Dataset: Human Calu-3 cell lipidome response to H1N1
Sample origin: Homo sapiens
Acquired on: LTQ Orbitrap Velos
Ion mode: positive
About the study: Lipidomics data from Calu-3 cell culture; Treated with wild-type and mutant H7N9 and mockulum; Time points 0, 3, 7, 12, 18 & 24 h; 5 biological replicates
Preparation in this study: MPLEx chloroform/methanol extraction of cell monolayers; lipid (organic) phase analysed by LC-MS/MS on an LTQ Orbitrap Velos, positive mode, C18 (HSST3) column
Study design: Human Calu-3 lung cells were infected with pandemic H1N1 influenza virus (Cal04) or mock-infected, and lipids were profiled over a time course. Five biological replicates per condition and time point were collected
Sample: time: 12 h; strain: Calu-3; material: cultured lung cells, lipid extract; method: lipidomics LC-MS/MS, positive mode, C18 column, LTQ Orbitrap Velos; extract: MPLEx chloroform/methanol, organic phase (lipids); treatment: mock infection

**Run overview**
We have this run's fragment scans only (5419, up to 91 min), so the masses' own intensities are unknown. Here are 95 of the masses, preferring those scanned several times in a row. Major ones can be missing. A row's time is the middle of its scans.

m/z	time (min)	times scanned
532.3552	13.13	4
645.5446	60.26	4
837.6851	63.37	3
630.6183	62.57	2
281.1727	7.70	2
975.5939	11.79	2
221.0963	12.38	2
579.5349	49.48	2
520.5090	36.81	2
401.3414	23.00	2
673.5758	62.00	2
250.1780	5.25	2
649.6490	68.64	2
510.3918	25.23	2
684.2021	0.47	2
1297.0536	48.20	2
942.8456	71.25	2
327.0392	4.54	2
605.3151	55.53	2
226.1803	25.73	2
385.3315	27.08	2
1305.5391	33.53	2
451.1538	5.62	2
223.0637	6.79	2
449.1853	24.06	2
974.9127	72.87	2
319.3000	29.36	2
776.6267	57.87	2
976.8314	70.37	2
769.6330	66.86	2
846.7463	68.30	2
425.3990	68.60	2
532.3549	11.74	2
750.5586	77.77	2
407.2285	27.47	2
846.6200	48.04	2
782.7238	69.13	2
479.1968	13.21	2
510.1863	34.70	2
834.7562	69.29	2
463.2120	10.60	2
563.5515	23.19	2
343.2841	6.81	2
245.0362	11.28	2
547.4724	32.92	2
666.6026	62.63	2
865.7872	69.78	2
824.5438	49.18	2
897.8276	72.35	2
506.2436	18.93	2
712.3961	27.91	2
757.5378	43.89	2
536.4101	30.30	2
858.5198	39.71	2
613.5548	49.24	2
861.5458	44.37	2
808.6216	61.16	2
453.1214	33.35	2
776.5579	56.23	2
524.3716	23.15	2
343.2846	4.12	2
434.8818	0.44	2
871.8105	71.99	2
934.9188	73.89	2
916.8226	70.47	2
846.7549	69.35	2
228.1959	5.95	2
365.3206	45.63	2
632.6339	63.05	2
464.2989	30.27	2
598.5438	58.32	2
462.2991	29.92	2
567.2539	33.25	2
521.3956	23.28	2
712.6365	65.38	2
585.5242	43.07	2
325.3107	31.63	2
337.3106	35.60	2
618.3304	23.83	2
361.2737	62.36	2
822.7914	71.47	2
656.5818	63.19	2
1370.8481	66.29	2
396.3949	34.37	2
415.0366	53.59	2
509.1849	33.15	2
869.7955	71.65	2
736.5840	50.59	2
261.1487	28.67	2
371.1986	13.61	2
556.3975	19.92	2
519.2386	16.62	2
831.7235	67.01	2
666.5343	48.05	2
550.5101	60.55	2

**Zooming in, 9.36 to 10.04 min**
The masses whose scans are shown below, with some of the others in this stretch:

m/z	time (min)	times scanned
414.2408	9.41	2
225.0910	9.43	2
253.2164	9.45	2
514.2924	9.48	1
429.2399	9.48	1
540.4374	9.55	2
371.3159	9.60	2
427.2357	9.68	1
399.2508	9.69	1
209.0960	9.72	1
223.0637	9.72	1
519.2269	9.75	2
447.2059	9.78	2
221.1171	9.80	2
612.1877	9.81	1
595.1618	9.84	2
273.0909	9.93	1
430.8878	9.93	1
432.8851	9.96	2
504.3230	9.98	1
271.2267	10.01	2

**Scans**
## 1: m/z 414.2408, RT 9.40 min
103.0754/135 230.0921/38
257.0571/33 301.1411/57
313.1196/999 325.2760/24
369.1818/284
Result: Mass differences fit C2H7N to 369.1818. Low-mass fragments fit 103.0754 C5H11O2+. Formula: undetermined. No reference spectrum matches.

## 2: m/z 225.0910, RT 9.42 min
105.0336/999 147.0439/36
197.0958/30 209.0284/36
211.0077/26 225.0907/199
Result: Likely formula C15H12O2 ([M+H]+, ion C15H13O2+). Estimated probability 0.87.
Peaks: 225.0907 C15H13O2+ precursor | 105.0336 C7H5O+
Chance of each structure for C15H12O2 [M+H]+: Dibenzoylmethane, O=C(CC(=O)c1ccccc1)c1ccccc1 0.29 | phenyl-(3-phenyloxiran-2-yl)methanone, O=C(c1ccccc1)C1OC1c1ccccc1 0.04 | other 0.67

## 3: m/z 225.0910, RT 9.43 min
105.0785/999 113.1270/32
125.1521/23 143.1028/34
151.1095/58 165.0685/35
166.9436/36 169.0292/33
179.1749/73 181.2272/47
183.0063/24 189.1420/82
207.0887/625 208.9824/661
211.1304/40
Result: Composition C15H13O2+; not identified further. A better scan would help confirm this. Much of the strong signal is not assigned to this ion.

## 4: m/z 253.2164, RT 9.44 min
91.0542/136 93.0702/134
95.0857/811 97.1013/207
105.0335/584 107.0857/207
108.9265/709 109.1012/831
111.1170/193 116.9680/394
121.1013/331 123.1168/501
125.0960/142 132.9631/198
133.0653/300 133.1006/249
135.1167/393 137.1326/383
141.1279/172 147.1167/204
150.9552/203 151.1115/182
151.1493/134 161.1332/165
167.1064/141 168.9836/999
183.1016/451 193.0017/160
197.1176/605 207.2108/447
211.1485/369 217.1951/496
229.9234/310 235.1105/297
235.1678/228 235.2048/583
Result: Composition C16H29O2+; not identified further. Estimated probability 0.97.
Peaks: 235.2048 C16H27O+ loss of H2O | 217.1951 C16H25+ loss of 2 H2O | 207.2108 C15H27+ loss of CH2O2 | 167.1064 C10H15O2+ loss of C6H14 | 151.1115 C10H15O+ | 141.1279 C9H17O+ | 137.1326 C10H17+ | 135.1167 C10H15+ | 133.1006 C10H13+ | 125.0960 C8H13O+ | 123.1168 C9H15+ | 121.1013 C9H13+ | 111.1170 C8H15+ | 109.1012 C8H13+ | 107.0857 C8H11+ | 97.1013 C7H13+ | 95.0857 C7H11+ | 93.0702 C7H9+ | 91.0542 C7H7+

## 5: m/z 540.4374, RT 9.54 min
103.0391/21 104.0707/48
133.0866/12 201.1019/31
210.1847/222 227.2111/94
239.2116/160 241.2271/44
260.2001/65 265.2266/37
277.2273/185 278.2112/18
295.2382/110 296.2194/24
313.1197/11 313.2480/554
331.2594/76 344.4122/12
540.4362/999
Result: Low-mass fragments fit 104.0707 C4H10NO2+. Candidate ion formulas, none certain: C30H58N3O5+, score 0.27. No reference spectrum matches.

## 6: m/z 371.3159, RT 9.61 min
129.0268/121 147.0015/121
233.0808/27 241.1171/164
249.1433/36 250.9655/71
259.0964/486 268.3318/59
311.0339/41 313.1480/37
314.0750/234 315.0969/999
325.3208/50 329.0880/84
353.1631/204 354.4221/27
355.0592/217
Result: Ion formula probably C22H43O4+. A better scan would help confirm this. Much of the strong signal is not assigned to this ion.

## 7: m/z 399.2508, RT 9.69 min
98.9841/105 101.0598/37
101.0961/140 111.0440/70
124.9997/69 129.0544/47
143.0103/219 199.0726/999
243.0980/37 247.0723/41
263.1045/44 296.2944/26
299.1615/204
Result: [M+H]+ of C18H39O7P. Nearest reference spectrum Tri(butoxyethyl)phosphate, CCCCOCCOP(=O)(OCCOCCCC)OCCOCCCC; the fit is partial, so an isomer is as likely.
Peaks: 299.1615 C12H28O6P+ | 243.0980 C8H20O6P+ | 199.0726 C6H16O5P+ | 143.0103 C2H8O5P+ | 124.9997 C2H6O4P+

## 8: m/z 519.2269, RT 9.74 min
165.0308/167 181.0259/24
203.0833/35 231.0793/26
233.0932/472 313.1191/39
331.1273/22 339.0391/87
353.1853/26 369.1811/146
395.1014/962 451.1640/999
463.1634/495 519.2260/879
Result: Ion formula probably C24H41O8P2+. Estimated probability 0.56.
Peaks: 519.2260 C24H41O8P2+ precursor | 463.1634 C20H33O8P2+ loss of C4H8 | 451.1640 C19H33O8P2+ loss of C5H8 | 395.1014 C15H25O8P2+ | 369.1811 C19H30O5P+ | 339.0391 C11H17O8P2+ | 233.0932 C10H18O4P+ | 165.0308 C5H10O4P+
Chance of each structure for C24H40O8P2 [M+H]+: CC1(C)COP(=O)(Oc2cc(C(C)(C)C)c(OP3(=O)OCC(C)(C)CO3)cc2C(C)(C)C)OC1 (in silico) 0.15 | other 0.85

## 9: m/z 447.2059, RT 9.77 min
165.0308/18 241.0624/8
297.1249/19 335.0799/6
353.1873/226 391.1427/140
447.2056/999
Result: Mass differences fit C4H8 to 391.1427. Candidate ion formulas, none certain: C21H37O6P2+, score 0.39. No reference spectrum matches.

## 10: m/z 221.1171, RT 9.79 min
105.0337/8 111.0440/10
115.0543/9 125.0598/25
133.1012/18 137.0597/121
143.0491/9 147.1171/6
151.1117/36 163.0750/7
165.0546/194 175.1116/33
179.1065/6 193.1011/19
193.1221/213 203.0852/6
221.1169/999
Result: Composition C13H17O3+; not identified further. Estimated probability 1.00.
Peaks: 221.1169 C13H17O3+ precursor | 193.1221 C12H17O2+ loss of CO | 175.1116 C12H15O+ loss of CH2O2 | 165.0546 C9H9O3+ loss of C4H8 | 151.1117 C10H15O+ loss of C3H2O2 | 143.0491 C10H7O+ | 137.0597 C8H9O2+ loss of C5H8O | 133.1012 C10H13+ loss of C3H4O3 | 125.0598 C7H9O2+ loss of C6H8O | 115.0543 C9H7+ | 111.0440 C6H7O2+

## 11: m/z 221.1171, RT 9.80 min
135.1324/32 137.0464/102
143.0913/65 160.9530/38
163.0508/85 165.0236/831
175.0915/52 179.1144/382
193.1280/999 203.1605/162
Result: Composition C13H17O3+; not identified further. A better scan would help confirm this. Much of the strong signal is not assigned to this ion.

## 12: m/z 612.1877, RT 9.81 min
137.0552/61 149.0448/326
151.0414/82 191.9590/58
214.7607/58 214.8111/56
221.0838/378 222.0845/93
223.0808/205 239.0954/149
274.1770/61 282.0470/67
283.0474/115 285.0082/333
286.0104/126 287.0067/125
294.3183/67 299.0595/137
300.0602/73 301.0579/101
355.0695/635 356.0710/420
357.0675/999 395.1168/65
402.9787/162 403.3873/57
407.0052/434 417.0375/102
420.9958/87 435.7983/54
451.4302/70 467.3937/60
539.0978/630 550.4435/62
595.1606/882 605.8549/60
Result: Reads as siloxane background ion. A better scan would help confirm this. Estimated probability 0.93.

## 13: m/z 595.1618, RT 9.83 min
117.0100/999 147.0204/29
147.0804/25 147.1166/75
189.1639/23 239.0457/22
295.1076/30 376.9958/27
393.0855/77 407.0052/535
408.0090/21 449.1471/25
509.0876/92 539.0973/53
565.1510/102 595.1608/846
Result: Mass differences fit CH2O to 565.1510. Low-mass fragments fit 147.1166 C11H15+. Formula: undetermined. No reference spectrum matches.

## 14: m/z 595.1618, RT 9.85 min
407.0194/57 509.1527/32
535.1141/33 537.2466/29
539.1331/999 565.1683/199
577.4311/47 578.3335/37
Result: Candidate ion formulas, none certain: C22H31N2O17+, score 0.08. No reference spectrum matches.

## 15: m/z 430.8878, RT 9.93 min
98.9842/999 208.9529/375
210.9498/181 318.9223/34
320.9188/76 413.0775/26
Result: Reads as inorganic or metal-containing ion. Estimated probability 0.80.

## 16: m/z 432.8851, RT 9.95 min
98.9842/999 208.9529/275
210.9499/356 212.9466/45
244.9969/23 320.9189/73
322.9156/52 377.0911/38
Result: Reads as inorganic or metal-containing ion. Estimated probability 0.80.

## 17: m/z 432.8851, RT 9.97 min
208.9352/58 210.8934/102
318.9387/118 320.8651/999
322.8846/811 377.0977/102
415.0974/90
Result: Reads as inorganic or metal-containing ion. Estimated probability 0.80.

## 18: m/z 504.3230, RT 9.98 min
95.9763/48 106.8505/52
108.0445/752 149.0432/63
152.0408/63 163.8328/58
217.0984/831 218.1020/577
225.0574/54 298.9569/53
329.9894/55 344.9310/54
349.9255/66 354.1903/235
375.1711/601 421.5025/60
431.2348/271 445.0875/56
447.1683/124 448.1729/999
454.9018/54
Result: Ion formula probably C29H47NO4P+. Estimated probability 0.65.
Peaks: 431.2348 C25H36O4P+ loss of C4H11N | 375.1711 C21H28O4P+ | 217.0984 C10H18O3P+

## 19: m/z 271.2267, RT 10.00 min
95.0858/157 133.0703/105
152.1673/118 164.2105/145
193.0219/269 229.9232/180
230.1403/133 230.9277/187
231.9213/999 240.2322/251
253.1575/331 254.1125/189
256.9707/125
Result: Ion formula probably C16H31O3+. Another ion of the same compound would help confirm this.

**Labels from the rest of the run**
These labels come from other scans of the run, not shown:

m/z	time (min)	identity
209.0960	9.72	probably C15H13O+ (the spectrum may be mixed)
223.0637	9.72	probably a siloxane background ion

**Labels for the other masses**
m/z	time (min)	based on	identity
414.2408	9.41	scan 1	unknown
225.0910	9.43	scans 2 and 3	probably C15H12O2 [M+H]+
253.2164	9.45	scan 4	C16H29O2+
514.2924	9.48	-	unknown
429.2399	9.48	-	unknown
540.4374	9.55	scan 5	unknown
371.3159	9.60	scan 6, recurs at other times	tentatively C22H43O4+ (the spectrum may be mixed) (perhaps background, or a peak's tail)
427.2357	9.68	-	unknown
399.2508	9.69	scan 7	tentatively Tri(butoxyethyl)phosphate or an isomer, C18H39O7P [M+H]+, usually a lab contaminant
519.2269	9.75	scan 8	tentatively C24H41O8P2+
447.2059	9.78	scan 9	unknown
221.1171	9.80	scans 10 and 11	C13H17O3+
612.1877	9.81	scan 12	probably a siloxane background ion
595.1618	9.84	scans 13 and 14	unknown
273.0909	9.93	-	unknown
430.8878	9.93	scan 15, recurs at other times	probably an inorganic or metal-containing ion (perhaps background, or a peak's tail)
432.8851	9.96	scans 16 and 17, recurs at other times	probably an inorganic or metal-containing ion (perhaps background, or a peak's tail)
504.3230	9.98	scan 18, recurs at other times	tentatively C29H47NO4P+ (perhaps background, or a peak's tail)
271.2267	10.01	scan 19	tentatively C16H31O3+